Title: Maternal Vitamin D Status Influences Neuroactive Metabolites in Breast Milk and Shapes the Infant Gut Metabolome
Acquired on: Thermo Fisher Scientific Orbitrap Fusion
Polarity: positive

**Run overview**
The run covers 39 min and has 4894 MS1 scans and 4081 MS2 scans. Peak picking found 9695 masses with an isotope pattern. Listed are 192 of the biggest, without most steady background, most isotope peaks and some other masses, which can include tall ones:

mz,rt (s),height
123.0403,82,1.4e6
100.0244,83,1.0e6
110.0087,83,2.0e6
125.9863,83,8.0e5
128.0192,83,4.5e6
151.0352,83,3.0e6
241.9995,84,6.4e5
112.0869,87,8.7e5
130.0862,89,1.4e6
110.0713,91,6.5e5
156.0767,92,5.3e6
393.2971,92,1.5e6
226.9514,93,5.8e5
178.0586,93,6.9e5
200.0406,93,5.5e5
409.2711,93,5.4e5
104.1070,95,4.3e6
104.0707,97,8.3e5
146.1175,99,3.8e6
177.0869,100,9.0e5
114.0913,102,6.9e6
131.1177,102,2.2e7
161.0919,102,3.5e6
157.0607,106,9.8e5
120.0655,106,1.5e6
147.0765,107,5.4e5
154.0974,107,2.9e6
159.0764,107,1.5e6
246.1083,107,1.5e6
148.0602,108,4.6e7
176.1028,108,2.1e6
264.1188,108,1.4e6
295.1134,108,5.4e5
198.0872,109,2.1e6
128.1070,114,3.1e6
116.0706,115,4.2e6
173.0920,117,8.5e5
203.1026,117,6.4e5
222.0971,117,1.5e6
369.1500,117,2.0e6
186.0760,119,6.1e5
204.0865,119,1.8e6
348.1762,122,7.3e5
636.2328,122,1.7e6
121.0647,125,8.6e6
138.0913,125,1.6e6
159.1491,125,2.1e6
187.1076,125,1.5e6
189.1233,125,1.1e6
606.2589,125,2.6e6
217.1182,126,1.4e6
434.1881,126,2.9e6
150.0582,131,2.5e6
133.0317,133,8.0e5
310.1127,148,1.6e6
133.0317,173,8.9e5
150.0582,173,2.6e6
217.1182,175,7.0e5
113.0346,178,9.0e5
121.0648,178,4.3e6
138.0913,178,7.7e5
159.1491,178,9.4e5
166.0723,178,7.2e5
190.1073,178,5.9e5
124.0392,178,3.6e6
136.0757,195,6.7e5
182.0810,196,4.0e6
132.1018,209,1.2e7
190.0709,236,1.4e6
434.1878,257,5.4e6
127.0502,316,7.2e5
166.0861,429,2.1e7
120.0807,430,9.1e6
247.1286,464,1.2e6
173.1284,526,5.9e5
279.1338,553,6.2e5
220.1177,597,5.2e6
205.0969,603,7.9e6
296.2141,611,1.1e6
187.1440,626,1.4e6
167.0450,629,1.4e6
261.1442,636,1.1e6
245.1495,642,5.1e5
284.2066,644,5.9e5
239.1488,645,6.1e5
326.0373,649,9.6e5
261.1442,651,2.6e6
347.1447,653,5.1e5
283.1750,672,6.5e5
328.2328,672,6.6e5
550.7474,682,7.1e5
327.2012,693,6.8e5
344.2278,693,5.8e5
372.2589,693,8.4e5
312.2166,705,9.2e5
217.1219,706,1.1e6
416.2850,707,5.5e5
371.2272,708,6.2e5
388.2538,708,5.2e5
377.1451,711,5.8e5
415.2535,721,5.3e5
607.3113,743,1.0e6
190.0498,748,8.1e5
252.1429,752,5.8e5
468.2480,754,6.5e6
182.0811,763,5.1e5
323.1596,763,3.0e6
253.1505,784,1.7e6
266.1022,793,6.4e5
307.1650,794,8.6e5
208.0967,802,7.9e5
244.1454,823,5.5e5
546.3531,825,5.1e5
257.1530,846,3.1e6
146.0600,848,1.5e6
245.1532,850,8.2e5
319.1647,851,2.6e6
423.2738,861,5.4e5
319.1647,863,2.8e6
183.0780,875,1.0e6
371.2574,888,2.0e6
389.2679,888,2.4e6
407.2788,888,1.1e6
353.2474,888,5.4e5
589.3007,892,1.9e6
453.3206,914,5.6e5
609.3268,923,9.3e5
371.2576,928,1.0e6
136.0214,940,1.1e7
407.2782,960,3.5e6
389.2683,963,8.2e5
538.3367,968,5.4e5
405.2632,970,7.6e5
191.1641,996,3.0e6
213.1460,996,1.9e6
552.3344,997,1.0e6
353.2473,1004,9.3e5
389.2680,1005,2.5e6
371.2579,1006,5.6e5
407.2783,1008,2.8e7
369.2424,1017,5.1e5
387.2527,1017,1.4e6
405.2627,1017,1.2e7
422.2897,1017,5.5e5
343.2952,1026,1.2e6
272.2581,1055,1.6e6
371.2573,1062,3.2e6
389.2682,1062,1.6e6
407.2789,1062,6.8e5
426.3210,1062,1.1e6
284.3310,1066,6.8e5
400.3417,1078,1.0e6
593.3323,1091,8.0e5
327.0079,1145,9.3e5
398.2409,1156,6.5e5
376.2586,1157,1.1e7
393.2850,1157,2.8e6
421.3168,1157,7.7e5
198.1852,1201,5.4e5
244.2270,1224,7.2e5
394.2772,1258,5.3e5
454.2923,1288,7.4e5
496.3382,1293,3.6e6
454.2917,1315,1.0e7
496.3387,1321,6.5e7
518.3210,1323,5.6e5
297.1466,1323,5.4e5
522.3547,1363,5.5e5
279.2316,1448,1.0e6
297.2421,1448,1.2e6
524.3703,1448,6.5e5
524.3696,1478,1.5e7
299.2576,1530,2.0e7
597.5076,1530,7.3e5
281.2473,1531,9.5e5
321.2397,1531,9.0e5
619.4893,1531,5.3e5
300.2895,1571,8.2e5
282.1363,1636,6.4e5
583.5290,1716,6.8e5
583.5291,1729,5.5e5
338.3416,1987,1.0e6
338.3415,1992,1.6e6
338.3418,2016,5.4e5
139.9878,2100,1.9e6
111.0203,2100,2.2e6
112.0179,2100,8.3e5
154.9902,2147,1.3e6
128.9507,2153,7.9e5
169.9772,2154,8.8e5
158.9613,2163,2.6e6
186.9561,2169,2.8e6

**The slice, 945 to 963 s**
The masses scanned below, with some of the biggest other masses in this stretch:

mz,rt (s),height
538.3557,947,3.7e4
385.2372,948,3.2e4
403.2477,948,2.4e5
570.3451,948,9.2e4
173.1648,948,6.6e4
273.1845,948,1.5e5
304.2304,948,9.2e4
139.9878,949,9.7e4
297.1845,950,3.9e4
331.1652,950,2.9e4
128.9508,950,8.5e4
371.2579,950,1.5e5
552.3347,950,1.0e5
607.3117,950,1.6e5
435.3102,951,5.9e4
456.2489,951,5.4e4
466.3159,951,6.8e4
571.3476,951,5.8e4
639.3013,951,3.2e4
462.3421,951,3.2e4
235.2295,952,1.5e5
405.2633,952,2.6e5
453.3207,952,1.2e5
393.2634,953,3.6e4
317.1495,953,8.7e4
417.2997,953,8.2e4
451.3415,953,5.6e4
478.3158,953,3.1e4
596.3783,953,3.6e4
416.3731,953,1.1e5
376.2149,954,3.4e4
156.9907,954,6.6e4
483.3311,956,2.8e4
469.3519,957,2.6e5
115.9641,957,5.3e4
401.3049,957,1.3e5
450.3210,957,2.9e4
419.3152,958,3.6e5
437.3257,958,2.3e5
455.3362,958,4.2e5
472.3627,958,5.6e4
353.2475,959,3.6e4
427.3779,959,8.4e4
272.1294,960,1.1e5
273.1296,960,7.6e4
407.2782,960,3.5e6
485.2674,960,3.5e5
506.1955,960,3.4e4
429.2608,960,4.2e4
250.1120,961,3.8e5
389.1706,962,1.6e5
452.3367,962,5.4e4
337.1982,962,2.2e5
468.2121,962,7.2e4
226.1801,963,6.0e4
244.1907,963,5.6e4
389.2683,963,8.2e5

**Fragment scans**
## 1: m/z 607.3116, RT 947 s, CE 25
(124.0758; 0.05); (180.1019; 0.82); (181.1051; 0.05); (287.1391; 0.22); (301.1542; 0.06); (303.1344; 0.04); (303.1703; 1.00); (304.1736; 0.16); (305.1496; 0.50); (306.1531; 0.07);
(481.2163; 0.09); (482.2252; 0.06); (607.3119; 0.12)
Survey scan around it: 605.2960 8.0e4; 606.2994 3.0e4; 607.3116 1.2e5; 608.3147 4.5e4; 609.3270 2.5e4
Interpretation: Best ion formula, uncertain: C33H43N4O7+.
Annotated peaks:
- 607.3119: C33H43N4O7+ precursor
- 305.1496: C16H21N2O4+
- 303.1703: C17H23N2O3+
- 303.1344: C16H19N2O4+
- 301.1542: C17H21N2O3+
- 287.1391: C16H19N2O3+
- 180.1019: C10H14NO2+
- 124.0758: C7H10NO+

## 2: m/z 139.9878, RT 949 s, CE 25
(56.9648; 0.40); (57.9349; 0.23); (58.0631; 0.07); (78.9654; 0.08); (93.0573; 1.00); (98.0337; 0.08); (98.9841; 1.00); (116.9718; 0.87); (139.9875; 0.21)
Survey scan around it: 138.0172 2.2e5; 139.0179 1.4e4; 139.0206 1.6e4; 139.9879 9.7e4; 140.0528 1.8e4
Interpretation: Likely inorganic or metal-containing ion.

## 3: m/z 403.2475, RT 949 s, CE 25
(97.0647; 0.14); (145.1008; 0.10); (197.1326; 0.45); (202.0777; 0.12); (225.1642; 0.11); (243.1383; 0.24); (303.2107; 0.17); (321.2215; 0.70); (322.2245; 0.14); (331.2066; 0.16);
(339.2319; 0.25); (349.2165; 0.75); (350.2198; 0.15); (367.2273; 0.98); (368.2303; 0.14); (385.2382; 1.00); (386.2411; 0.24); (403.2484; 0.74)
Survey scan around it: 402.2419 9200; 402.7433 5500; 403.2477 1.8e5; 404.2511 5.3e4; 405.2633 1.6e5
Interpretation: Likely formula C24H34O5 ([M+H]+, ion C24H35O5+).
Annotated peaks:
- 403.2484: C24H35O5+ precursor
- 385.2382: C24H33O4+ (H2O lost)
- 367.2273: C24H31O3+ (2 H2O lost)
- 349.2165: C24H29O2+ (3 H2O lost)
- 339.2319: C23H31O2+ (CH2O2 + H2O lost)
- 331.2066: C24H27O+
- 321.2215: C23H29O+
- 303.2107: C23H27+
- 243.1383: C16H19O2+
- 225.1642: C17H21+
- 197.1326: C15H17+
- 145.1008: C11H13+
- 97.0647: C6H9O+
Ranked candidates for C24H34O5 [M+H]+:
- 0.19 7alpha-Hydroxy-3,12-dioxochol-4-en-24-oic Acid, CC(CCC(=O)O)C1CCC2C3C(O)CC4=CC(=O)CCC4(C)C3CC(=O)C12C
- 0.81 other

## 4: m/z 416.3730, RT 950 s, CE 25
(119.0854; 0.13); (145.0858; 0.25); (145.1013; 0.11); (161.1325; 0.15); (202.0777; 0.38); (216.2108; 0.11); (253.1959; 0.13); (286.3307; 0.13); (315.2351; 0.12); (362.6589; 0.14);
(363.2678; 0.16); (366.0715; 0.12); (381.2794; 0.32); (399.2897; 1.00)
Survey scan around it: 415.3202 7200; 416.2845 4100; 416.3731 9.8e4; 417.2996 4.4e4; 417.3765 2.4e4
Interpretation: Best ion formula, uncertain: C24H50NO4+. This scan alone may not settle the call. Some main peaks are unassigned, so the spectrum may be mixed.

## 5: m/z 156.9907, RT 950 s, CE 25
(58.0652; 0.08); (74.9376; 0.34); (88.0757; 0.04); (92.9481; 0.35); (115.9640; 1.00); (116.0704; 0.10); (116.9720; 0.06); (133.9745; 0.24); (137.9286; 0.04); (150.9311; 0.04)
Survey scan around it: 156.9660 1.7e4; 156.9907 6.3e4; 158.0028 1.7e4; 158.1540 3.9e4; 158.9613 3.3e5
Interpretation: Likely inorganic or metal-containing ion.

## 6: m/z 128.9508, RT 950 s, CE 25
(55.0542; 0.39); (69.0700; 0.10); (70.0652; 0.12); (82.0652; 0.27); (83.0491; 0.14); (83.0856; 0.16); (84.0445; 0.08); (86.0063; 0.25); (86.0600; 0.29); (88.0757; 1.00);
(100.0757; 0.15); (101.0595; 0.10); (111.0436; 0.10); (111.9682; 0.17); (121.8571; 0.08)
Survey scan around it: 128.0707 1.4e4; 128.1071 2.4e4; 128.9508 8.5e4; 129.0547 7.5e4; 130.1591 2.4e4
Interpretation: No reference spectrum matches. No formula scored well. The spectrum may be mixed.

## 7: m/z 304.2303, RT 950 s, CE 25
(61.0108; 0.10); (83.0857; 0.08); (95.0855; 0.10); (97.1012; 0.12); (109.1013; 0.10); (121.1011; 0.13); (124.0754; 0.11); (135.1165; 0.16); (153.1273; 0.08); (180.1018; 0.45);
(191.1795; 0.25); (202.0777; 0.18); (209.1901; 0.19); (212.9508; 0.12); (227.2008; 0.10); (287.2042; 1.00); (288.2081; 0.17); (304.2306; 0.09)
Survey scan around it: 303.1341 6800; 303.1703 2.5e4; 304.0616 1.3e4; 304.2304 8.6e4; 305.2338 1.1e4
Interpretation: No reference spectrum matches. No formula scored well. Losses from the precursor: NH3 to 287.2042. By mass alone: 97.1012 C7H13+, 95.0855 C7H11+, 83.0857 C6H11+.

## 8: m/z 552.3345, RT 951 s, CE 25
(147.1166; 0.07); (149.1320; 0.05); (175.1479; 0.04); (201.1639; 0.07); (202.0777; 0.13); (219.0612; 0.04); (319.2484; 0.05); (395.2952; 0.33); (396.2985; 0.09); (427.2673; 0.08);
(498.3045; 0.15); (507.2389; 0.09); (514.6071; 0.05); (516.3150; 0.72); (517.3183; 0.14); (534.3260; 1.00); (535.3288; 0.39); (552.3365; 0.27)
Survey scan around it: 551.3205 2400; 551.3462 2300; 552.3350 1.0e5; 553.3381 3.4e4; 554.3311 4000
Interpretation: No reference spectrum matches. No formula scored well. Losses from the precursor: 2 H2O to 516.3150, 3 H2O to 498.3045. By mass alone: 149.1320 C11H17+, 147.1166 C11H15+.

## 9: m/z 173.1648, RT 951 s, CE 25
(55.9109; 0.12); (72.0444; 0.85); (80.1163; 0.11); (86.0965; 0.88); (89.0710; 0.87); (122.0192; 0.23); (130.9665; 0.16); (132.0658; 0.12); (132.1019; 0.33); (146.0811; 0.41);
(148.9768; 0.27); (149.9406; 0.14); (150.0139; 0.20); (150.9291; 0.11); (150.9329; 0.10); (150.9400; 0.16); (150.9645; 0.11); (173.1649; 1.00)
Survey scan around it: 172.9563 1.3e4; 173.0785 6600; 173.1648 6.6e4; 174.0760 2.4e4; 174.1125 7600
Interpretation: Likely formula C9H20N2O ([M+H]+, ion C9H21N2O+).
Annotated peaks:
- 173.1649: C9H21N2O+ precursor
- 89.0710: C3H9N2O+ (C6H12 lost)
- 86.0965: C5H12N+ (C4H9NO lost)
- 72.0444: C3H6NO+
Ranked candidates for C9H20N2O [M+H]+:
- 0.11 1,1-dimethyl-3-(3-methylpentan-2-yl)urea, CCC(C)C(C)NC(=O)N(C)C
- 0.89 other

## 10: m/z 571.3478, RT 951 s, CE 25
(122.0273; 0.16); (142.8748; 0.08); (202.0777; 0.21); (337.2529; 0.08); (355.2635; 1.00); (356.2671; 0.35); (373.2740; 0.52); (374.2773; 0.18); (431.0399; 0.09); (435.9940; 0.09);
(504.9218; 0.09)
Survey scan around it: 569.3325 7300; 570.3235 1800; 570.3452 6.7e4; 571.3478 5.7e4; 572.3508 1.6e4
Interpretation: Likely formula C30H50O10 ([M+H]+, ion C30H51O10+). Some main peaks are unassigned, so the spectrum may be mixed.

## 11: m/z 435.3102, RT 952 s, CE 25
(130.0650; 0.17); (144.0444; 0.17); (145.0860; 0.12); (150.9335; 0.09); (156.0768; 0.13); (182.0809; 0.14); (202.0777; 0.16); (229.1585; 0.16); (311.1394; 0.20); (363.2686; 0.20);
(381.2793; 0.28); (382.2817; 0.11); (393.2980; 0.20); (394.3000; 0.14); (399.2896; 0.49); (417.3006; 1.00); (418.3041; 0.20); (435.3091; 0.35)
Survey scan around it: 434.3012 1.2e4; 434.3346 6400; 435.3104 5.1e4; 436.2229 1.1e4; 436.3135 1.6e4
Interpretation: Ion formula C26H43O5+; adduct and structure open.
Annotated peaks:
- 435.3091: C26H43O5+ precursor
- 417.3006: C26H41O4+ (H2O lost)
- 399.2896: C26H39O3+ (2 H2O lost)
- 381.2793: C26H37O2+ (3 H2O lost)
- 363.2686: C26H35O+
- 229.1585: C16H21O+
- 145.0860: C7H13O3+

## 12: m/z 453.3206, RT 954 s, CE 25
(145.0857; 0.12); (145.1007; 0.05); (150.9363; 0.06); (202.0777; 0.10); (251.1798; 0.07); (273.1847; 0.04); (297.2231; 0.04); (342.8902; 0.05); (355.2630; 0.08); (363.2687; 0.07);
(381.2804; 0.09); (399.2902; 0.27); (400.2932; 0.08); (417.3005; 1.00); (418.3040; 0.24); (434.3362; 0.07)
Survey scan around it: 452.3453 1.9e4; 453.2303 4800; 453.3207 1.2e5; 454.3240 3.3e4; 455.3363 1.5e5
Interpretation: Best ion formula, uncertain: C26H45O6+.
Annotated peaks:
- 417.3005: C26H41O4+ (2 H2O lost)
- 399.2902: C26H39O3+ (3 H2O lost)
- 363.2687: C26H35O+
- 355.2630: C24H35O2+
- 145.1007: C11H13+
- 145.0857: C7H13O3+

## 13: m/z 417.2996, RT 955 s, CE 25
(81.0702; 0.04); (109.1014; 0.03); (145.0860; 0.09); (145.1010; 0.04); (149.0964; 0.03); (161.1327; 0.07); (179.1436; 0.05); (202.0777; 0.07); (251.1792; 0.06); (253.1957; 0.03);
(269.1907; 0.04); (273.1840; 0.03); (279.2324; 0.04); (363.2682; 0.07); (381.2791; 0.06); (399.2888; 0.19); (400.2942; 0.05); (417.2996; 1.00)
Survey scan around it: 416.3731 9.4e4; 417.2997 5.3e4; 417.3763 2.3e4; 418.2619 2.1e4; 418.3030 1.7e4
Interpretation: Appears at about the same time as scan 11, which has this ion among its fragments, so it may be a piece formed before the scan. From this scan alone: Best ion formula, uncertain: C26H41O4+. Class: Steroids and steroid derivatives.
Annotated peaks:
- 417.2996: C26H41O4+ precursor
- 399.2888: C26H39O3+ (H2O lost)
- 381.2791: C26H37O2+ (2 H2O lost)
- 363.2682: C26H35O+ (3 H2O lost)
- 279.2324: C18H31O2+
- 273.1840: C18H25O2+
- 269.1907: C19H25O+
- 253.1957: C19H25+
- 179.1436: C12H19O+
- 161.1327: C12H17+
- 149.0964: C10H13O+
- 145.1010: C11H13+
- 145.0860: C7H13O3+
- 109.1014: C8H13+
- 81.0702: C6H9+

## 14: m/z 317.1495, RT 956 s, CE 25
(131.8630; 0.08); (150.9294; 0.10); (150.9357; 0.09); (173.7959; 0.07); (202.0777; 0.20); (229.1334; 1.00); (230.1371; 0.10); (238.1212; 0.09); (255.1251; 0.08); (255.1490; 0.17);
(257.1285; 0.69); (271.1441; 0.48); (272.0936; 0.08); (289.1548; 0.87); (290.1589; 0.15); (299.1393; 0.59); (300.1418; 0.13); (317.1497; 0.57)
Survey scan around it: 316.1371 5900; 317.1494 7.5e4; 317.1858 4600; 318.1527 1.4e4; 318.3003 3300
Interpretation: Likely formula C17H20N2O4 ([M+H]+, ion C17H21N2O4+). Class: Tetrapyrroles and derivatives.
Annotated peaks:
- 317.1497: C17H21N2O4+ precursor
- 299.1393: C17H19N2O3+ (H2O lost)
- 289.1548: C16H21N2O3+ (CO lost)
- 271.1441: C16H19N2O2+ (CH2O2 lost)
- 257.1285: C15H17N2O2+ (C2H4O2 lost)
- 255.1490: C16H19N2O+ (CH2O3 lost)
- 229.1334: C14H17N2O+ (C3H4O3 lost)
Ranked candidates for C17H20N2O4 [M+H]+:
- 0.11 CCC1=C(C)C(=O)NC1=Cc1[nH]c(C=O)c(CCC(=O)O)c1C (in silico)
- 0.05 CCC1=C(C)C(=Cc2[nH]c(C=O)c(CCC(=O)O)c2C)NC1=O (in silico)
- 0.84 other

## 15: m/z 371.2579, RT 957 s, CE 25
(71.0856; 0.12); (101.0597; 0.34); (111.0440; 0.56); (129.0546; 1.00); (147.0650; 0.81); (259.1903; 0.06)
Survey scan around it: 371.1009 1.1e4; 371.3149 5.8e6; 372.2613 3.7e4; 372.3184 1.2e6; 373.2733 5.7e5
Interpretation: Ion formula C24H35O3+; adduct and structure open. This ion alone may not settle the call.
Annotated peaks:
- 129.0546: C6H9O3+
- 111.0440: C6H7O2+
- 101.0597: C5H9O2+
- 71.0856: C5H11+

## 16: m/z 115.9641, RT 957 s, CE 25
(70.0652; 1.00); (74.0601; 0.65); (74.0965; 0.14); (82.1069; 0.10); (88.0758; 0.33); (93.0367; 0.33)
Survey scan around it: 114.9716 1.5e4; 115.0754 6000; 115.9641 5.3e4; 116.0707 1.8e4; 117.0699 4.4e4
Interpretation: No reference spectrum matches. No formula scored well.

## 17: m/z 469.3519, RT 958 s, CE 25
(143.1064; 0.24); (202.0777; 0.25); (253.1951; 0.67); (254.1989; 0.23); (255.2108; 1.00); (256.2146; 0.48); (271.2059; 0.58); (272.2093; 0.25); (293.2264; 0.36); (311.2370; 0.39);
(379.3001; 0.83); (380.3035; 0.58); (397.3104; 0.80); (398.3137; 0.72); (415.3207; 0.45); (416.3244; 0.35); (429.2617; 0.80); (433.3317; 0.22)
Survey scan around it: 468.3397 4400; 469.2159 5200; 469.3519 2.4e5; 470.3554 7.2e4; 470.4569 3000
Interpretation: Likely formula C27H48O6 ([M+H]+, ion C27H49O6+). Some main peaks are unassigned, so the spectrum may be mixed.

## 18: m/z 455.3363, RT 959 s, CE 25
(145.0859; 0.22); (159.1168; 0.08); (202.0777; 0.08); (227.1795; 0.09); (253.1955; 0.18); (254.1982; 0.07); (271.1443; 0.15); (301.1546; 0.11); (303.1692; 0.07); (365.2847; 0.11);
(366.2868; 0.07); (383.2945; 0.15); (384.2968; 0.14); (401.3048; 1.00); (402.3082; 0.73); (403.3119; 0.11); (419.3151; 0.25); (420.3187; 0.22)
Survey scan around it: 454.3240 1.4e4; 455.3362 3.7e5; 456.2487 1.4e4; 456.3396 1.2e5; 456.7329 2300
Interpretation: Likely formula C26H46O6 ([M+H]+, ion C26H47O6+).
Annotated peaks:
- 419.3151: C26H43O4+ (2 H2O lost)
- 401.3048: C26H41O3+ (3 H2O lost)
- 383.2945: C26H39O2+
- 365.2847: C26H37O+
- 227.1795: C17H23+
- 159.1168: C12H15+
- 145.0859: C7H13O3+
Ranked candidates for C26H46O6 [M+H]+:
- 0.28 27-Norcholestanehexol, CC(CCC(O)C(O)CO)C1CCC2C3C(O)CC4CC(O)CCC4(C)C3CC(O)C12C
- 0.03 CC(CC(O)C(O)CCO)C1CCC2C3C(O)CC4CC(O)CCC4(C)C3CC(O)C12C (in silico)
- 0.69 other

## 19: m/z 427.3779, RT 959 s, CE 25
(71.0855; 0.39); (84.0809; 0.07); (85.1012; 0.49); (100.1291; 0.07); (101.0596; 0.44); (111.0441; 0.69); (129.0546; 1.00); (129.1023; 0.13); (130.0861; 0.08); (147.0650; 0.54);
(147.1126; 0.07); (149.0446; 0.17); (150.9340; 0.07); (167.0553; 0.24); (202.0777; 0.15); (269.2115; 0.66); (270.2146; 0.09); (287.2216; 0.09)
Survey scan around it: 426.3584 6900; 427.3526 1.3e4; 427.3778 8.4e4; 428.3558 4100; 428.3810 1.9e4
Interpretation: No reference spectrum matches. Candidate ion formulas, none certain: C26H51O4+ 0.78. The first would be C26H50O4 as [M+H]+. Under C26H51O4+: assigned ions: 287.2216 C16H31O4+, 269.2115 C16H29O3+, 147.0650 C6H11O4+, 129.0546 C6H9O3+, 111.0441 C6H7O2+, 101.0596 C5H9O2+, 85.1012 C6H13+, 71.0855 C5H11+.

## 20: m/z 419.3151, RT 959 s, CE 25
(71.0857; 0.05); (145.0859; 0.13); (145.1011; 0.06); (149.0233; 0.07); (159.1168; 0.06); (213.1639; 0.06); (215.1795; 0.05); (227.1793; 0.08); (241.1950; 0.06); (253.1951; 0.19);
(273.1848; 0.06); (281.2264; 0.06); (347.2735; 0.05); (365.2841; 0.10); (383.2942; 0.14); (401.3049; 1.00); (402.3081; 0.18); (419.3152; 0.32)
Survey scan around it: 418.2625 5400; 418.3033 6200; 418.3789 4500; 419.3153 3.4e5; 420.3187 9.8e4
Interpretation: Comes out with scan 18, and the two masses fit one molecule, C26H46O6, as [M+H]+ there and [M+H-2H2O]+ here. The ion is then C26H43O4+.
Annotated peaks:
- 419.3152: C26H43O4+ precursor
- 401.3049: C26H41O3+ (H2O lost)
- 383.2942: C26H39O2+ (2 H2O lost)
- 273.1848: C18H25O2+
- 241.1950: C18H25+
- 227.1793: C17H23+
- 215.1795: C16H23+
- 213.1639: C16H21+
- 159.1168: C12H15+
- 145.1011: C11H13+
- 145.0859: C7H13O3+

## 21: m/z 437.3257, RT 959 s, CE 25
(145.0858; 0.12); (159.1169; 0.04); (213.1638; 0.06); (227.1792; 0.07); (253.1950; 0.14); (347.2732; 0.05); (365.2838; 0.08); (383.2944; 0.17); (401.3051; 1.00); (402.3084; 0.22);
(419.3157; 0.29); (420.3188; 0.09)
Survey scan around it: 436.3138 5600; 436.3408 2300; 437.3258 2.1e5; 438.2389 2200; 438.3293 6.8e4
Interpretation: Comes out with scan 18, and together they fit one molecule, C26H46O6, as [M+H]+ there and [M+H-H2O]+ here. The ion is then C26H45O5+.
Annotated peaks:
- 419.3157: C26H43O4+ (H2O lost)
- 401.3051: C26H41O3+ (2 H2O lost)
- 383.2944: C26H39O2+ (3 H2O lost)
- 227.1792: C17H23+
- 213.1638: C16H21+
- 159.1169: C12H15+
- 145.0858: C7H13O3+

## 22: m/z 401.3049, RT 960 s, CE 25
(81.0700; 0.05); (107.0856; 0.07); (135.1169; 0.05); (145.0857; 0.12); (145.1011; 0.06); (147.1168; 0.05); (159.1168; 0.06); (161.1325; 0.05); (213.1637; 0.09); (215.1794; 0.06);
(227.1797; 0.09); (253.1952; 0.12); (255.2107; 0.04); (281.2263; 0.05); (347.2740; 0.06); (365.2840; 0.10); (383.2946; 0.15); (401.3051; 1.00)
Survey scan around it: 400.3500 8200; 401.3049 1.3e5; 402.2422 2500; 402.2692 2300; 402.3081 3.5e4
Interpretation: Comes out with scan 18, which has this ion among its fragments, so it may be a piece formed before the scan. From this scan alone: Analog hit: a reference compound | CC(CCC(O)CCO)C1CCC2C3C(O)CC4CC(O)CCC4(C)C3CC(O)C12C | [M+H-2H2O]+ | delta -2.0157 | -H2. That gives C26H41O3+. The link is tentative.
Annotated peaks:
- 401.3051: C26H41O3+ precursor
- 383.2946: C26H39O2+ (H2O lost)
- 365.2840: C26H37O+ (2 H2O lost)
- 347.2740: C26H35+ (3 H2O lost)
- 281.2263: C21H29+
- 255.2107: C19H27+
- 253.1952: C19H25+
- 227.1797: C17H23+
- 215.1794: C16H23+
- 213.1637: C16H21+
- 161.1325: C12H17+
- 159.1168: C12H15+
- 147.1168: C11H15+
- 145.1011: C11H13+
- 135.1169: C10H15+
- 107.0856: C8H11+

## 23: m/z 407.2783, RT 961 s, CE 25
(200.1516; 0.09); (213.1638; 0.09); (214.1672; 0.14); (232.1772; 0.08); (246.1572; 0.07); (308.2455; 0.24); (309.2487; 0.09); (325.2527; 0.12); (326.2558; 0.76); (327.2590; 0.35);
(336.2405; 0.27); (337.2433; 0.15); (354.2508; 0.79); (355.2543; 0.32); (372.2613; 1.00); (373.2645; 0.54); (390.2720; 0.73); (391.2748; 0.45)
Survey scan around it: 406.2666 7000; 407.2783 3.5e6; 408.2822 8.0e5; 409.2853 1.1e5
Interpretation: Ion formula C24H39O5+; adduct and structure open. This scan alone may not settle the call. Some main peaks are unassigned, so the spectrum may be mixed.

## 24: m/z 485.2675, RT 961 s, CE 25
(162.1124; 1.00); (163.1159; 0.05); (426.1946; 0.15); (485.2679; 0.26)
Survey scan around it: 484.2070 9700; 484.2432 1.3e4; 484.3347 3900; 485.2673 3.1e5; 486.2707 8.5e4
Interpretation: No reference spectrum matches. Candidate ion formulas, none certain: C24H41N2O6S+ 0.31. Losses from the precursor: C3H9N to 426.1946. By mass alone: 162.1124 C7H16NO3+.

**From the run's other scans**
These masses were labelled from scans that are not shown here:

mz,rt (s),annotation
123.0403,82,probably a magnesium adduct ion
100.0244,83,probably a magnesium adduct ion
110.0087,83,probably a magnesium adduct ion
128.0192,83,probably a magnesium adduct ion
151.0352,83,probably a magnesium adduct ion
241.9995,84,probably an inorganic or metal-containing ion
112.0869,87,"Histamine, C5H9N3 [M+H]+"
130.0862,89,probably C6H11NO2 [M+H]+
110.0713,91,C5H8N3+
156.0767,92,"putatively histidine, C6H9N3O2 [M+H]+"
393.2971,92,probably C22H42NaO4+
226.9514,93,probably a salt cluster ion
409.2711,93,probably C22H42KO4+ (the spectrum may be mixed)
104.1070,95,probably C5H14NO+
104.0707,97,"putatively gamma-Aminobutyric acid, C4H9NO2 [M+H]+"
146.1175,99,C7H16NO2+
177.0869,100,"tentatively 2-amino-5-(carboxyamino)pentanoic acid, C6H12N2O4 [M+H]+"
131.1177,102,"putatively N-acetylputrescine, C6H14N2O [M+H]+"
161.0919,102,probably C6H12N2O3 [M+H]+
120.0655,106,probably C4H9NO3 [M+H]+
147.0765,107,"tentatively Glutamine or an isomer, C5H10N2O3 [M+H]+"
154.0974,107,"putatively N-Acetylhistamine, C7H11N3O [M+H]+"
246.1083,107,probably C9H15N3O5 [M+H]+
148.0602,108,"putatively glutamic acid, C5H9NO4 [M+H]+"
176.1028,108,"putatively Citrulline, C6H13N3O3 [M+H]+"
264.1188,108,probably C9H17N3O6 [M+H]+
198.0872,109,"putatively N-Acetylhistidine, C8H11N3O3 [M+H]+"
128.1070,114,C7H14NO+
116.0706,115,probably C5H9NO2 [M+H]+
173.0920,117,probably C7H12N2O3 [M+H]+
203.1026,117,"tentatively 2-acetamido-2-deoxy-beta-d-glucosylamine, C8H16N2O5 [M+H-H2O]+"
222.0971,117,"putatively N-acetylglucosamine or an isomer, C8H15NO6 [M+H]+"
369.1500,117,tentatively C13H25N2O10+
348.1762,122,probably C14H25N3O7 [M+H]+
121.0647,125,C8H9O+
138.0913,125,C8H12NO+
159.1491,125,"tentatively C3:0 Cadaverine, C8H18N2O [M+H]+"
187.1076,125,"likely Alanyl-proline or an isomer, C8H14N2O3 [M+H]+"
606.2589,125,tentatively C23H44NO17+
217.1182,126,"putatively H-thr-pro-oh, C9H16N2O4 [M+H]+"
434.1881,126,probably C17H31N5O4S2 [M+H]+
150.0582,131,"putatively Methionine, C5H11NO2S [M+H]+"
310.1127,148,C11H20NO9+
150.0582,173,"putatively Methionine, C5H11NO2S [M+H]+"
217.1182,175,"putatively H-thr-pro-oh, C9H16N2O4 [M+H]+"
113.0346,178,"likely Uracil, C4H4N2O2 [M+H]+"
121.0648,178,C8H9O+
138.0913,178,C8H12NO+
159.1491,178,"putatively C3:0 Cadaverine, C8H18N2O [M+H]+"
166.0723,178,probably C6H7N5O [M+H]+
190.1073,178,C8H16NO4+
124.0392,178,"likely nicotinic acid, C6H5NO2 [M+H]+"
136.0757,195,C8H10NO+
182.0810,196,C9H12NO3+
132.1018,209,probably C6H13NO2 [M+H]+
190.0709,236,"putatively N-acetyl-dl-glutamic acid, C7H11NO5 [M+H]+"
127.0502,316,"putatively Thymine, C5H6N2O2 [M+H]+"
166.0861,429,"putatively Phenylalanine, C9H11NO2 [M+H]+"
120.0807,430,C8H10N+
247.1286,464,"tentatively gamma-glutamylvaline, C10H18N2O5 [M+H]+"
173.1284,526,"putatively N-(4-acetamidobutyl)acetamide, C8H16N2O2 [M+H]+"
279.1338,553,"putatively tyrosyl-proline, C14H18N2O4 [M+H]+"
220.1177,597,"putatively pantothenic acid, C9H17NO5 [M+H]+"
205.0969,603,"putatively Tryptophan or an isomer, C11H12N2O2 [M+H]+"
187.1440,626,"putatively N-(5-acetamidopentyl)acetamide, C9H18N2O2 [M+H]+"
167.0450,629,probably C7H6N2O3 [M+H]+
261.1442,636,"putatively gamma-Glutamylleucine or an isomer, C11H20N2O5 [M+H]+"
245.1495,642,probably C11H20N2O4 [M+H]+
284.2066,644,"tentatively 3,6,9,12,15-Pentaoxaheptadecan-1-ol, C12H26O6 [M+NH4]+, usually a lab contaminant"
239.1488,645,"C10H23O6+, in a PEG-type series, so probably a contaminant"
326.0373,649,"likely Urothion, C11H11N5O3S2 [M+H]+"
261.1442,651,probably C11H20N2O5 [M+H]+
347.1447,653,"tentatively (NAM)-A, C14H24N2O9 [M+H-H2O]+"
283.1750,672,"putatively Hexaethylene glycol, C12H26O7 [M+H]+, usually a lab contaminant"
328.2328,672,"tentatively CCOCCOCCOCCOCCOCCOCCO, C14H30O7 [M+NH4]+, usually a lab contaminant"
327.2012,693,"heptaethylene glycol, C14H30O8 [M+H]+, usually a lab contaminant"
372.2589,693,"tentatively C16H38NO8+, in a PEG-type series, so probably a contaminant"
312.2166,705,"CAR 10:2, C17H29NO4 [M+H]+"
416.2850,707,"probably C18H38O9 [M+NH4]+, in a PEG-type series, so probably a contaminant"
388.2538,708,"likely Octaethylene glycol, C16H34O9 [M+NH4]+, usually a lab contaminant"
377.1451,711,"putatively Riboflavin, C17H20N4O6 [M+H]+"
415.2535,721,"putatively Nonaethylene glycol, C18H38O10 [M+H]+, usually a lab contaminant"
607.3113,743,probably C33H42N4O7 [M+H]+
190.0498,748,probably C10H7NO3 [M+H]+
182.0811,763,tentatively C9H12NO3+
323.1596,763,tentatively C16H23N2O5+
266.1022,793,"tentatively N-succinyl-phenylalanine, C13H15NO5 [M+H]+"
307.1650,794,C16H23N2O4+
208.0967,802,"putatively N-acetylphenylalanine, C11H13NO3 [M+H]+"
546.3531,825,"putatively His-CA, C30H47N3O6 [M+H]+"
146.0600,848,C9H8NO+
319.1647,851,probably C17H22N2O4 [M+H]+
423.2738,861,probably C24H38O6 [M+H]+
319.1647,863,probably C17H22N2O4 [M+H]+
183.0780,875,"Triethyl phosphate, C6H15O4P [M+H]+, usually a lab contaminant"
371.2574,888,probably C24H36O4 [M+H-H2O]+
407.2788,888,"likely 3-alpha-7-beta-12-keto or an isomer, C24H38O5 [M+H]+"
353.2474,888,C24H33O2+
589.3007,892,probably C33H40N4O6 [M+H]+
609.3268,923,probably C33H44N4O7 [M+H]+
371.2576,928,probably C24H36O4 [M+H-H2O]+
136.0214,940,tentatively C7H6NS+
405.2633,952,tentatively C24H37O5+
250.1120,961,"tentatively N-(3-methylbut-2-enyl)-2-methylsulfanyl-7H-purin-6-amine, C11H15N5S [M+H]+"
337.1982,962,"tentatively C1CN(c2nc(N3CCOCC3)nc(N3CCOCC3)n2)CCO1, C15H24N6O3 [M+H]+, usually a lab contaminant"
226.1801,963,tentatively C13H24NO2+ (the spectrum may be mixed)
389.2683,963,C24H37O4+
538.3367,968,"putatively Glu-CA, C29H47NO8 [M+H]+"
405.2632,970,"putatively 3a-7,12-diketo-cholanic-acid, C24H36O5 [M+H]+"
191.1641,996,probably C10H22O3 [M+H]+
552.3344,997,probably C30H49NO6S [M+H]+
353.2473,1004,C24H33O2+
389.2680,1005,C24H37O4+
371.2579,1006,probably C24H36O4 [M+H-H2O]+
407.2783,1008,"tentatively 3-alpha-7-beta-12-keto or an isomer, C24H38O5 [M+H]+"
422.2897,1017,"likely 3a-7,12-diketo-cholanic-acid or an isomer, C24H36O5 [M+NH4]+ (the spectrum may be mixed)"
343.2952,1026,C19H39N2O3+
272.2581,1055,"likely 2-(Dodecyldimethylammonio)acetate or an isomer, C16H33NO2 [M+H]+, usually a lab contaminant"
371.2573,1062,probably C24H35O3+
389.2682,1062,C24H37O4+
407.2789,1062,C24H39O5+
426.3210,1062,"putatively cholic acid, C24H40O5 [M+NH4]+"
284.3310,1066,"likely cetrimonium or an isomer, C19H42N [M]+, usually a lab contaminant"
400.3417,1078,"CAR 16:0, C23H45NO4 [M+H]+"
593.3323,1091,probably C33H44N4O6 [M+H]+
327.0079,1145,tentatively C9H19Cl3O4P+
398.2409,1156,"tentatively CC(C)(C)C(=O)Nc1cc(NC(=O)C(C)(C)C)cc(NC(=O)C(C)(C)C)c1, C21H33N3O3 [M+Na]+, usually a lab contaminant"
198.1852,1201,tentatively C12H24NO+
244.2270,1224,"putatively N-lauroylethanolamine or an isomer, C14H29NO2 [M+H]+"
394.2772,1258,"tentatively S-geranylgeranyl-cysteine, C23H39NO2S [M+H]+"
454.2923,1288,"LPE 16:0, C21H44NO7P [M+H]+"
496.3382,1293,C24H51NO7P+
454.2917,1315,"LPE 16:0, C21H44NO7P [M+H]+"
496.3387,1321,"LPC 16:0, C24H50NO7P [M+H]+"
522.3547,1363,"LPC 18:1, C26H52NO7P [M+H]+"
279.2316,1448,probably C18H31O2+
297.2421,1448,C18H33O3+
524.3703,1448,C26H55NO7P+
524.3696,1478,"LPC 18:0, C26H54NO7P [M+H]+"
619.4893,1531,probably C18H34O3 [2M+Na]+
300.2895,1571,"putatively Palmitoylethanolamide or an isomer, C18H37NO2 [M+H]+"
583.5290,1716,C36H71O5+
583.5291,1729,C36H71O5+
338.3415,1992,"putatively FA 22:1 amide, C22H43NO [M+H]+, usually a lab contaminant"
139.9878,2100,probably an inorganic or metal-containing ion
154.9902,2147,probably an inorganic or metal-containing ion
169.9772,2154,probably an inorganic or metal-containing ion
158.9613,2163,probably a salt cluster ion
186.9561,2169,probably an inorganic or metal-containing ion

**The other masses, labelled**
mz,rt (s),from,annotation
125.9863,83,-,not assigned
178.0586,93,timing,probably [M+Na]+ of the molecule that gives 156.0767 (putatively histidine)
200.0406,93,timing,probably [M+2Na-H]+ of the molecule that gives 156.0767 (putatively histidine)
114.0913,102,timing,probably [M+H-NH3]+ of the molecule that gives 131.1177 (putatively N-acetylputrescine)
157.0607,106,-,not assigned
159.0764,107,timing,probably [M+H-NH3]+ of the molecule that gives 176.1028 (putatively Citrulline)
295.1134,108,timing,probably [2M+H]+ of the molecule that gives 148.0602 (putatively glutamic acid)
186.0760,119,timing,probably [M+H-2H2O]+ of the molecule that gives 222.0971 (putatively N-acetylglucosamine or an isomer)
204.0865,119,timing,probably [M+H-H2O]+ of the molecule that gives 222.0971 (putatively N-acetylglucosamine or an isomer)
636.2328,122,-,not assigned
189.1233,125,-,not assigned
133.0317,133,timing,probably [M+H-NH3]+ of the molecule that gives 150.0582 (putatively Methionine)
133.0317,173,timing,probably [M+H-NH3]+ of the molecule that gives 150.0582 (putatively Methionine)
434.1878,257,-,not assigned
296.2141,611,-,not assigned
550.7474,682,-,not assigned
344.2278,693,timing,"probably [M+NH4]+ of the molecule that gives 327.2012 (heptaethylene glycol), usually a lab contaminant"
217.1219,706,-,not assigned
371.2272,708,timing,"probably [M+H]+ of the molecule that gives 388.2538 (likely Octaethylene glycol), usually a lab contaminant"
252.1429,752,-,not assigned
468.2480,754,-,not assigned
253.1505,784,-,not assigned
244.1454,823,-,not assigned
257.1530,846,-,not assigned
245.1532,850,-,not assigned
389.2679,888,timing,probably [M+H-H2O]+ of the molecule that gives 407.2788 (likely 3-alpha-7-beta-12-keto or an isomer)
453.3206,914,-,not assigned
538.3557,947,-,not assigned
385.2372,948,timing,probably [M+H-H2O]+ of the molecule that gives 403.2477 (C24H34O5)
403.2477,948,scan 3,probably C24H34O5 [M+H]+
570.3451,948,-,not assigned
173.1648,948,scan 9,probably C9H20N2O [M+H]+
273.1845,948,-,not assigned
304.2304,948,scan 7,not assigned
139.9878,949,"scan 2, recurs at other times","probably an inorganic or metal-containing ion (perhaps background, or a peak's tail)"
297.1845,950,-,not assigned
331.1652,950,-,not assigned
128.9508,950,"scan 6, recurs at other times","not assigned (perhaps background, or a peak's tail)"
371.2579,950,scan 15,probably C24H35O3+
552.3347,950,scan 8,not assigned
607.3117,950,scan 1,tentatively C33H43N4O7+
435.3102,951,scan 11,C26H43O5+
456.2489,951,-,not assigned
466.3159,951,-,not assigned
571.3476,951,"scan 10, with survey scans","probably an isotope peak of 570.3451, and not the ion that its scan alone suggests"
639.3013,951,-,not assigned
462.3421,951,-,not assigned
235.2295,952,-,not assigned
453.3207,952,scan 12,tentatively C26H45O6+
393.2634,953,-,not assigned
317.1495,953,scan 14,probably C17H20N2O4 [M+H]+
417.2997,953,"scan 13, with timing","C26H41O4+, probably an in-source fragment of the molecule that gives 453.3207 (tentatively C26H45O6+)"
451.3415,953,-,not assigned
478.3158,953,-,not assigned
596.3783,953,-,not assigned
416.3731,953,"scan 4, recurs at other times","tentatively C24H50NO4+ (the spectrum may be mixed) (perhaps background, or a peak's tail)"
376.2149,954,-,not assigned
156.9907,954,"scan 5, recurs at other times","probably an inorganic or metal-containing ion (perhaps background, or a peak's tail)"
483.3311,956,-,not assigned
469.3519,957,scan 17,probably C27H48O6 [M+H]+ (the spectrum may be mixed)
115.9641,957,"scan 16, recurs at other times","not assigned (perhaps background, or a peak's tail)"
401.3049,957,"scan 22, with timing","C26H41O3+, probably an in-source fragment of the molecule that gives 455.3362 (C26H46O6)"
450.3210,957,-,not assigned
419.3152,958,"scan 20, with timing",probably [M+H-2H2O]+ of the molecule that gives 455.3362 (C26H46O6)
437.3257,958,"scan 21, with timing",probably [M+H-H2O]+ of the molecule that gives 455.3362 (C26H46O6)
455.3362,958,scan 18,probably C26H46O6 [M+H]+
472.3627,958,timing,probably [M+NH4]+ of the molecule that gives 455.3362 (C26H46O6)
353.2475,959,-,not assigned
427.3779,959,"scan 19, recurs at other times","not assigned (perhaps background, or a peak's tail)"
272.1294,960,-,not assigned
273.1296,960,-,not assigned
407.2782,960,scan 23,probably C24H39O5+ (the spectrum may be mixed)
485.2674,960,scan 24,not assigned
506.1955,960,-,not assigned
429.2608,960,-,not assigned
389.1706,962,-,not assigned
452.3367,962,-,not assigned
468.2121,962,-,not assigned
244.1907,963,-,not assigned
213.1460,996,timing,probably [M+Na]+ of the molecule that gives 191.1641 (C10H22O3)
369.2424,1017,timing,"probably [M+H-2H2O]+ of the molecule that gives 422.2897 (likely 3a-7,12-diketo-cholanic-acid or an isomer)"
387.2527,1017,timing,"probably [M+H-H2O]+ of the molecule that gives 422.2897 (likely 3a-7,12-diketo-cholanic-acid or an isomer)"
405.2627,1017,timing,"probably [M+H]+ of the molecule that gives 422.2897 (likely 3a-7,12-diketo-cholanic-acid or an isomer)"
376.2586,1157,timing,"probably [M+H]+ of the molecule that gives 398.2409 (C21H33N3O3), usually a lab contaminant"
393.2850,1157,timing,"probably [M+NH4]+ of the molecule that gives 398.2409 (C21H33N3O3), usually a lab contaminant"
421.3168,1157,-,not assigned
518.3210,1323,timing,probably [M+Na]+ of the molecule that gives 496.3387 (LPC 16:0)
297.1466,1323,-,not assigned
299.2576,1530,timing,probably [M+H]+ of the molecule that gives 619.4893 (C18H34O3)
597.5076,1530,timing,probably [2M+H]+ of the molecule that gives 619.4893 (C18H34O3)
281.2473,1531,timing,probably [M+H-H2O]+ of the molecule that gives 619.4893 (C18H34O3)
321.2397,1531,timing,probably [M+Na]+ of the molecule that gives 619.4893 (C18H34O3)
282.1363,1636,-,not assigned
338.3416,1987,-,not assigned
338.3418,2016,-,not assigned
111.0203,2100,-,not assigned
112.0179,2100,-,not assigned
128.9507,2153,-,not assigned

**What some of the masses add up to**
- At 92 s, 3 masses probably come from one molecule, putatively histidine (C6H9N3O2): 156.0767 [M+H]+, 178.0586 [M+Na]+ and 200.0406 [M+2Na-H]+.
- At 102 s, 2 masses probably come from one molecule, putatively N-acetylputrescine (C6H14N2O): 131.1177 [M+H]+ and 114.0913 [M+H-NH3]+.
- At 108 s, 2 masses probably come from one molecule, putatively glutamic acid (C5H9NO4): 148.0602 [M+H]+ and 295.1134 [2M+H]+.
- At 108 s, 2 masses probably come from one molecule, putatively Citrulline (C6H13N3O3): 176.1028 [M+H]+ and 159.0764 [M+H-NH3]+.
- At 117 s, 3 masses probably come from one molecule, putatively N-acetylglucosamine or an isomer (C8H15NO6): 222.0971 [M+H]+, 204.0865 [M+H-H2O]+ and 186.0760 [M+H-2H2O]+.
- At 131 s, 2 masses probably come from one molecule, putatively Methionine (C5H11NO2S): 150.0582 [M+H]+ and 133.0317 [M+H-NH3]+.
- At 173 s, 2 masses probably come from one molecule, putatively Methionine (C5H11NO2S): 150.0582 [M+H]+ and 133.0317 [M+H-NH3]+.
- At 693 s, 2 masses probably come from one molecule, heptaethylene glycol (C14H30O8), usually a lab contaminant: 327.2012 [M+H]+ and 344.2278 [M+NH4]+.
- At 708 s, 2 masses probably come from one molecule, likely Octaethylene glycol (C16H34O9), usually a lab contaminant: 388.2538 [M+NH4]+ and 371.2272 [M+H]+.
- At 888 s, 2 masses probably come from one molecule, likely 3-alpha-7-beta-12-keto or an isomer (C24H38O5): 407.2788 [M+H]+ and 389.2679 [M+H-H2O]+.
- At 948 s, 2 masses probably come from one molecule, C24H34O5: 403.2477 [M+H]+ and 385.2372 [M+H-H2O]+.
- At 958 s, 5 masses probably come from one molecule, C26H46O6: 455.3362 [M+H]+, 472.3627 [M+NH4]+, 437.3257 [M+H-H2O]+, 419.3152 [M+H-2H2O]+ and 401.3049 fragment.
- At 996 s, 2 masses probably come from one molecule, C10H22O3: 191.1641 [M+H]+ and 213.1460 [M+Na]+.
- At 1017 s, 4 masses probably come from one molecule, likely 3a-7,12-diketo-cholanic-acid or an isomer (C24H36O5): 422.2897 [M+NH4]+, 405.2627 [M+H]+, 387.2527 [M+H-H2O]+ and 369.2424 [M+H-2H2O]+.
- At 1156 s, 3 masses probably come from one molecule, tentatively CC(C)(C)C(=O)Nc1cc(NC(=O)C(C)(C)C)cc(NC(=O)C(C)(C)C)c1 (C21H33N3O3), usually a lab contaminant: 398.2409 [M+Na]+, 376.2586 [M+H]+ and 393.2850 [M+NH4]+.
- At 1321 s, 2 masses probably come from one molecule, LPC 16:0 (C24H50NO7P): 496.3387 [M+H]+ and 518.3210 [M+Na]+.
- At 1531 s, 5 masses probably come from one molecule, C18H34O3: 619.4893 [2M+Na]+, 299.2576 [M+H]+, 321.2397 [M+Na]+, 281.2473 [M+H-H2O]+ and 597.5076 [2M+H]+.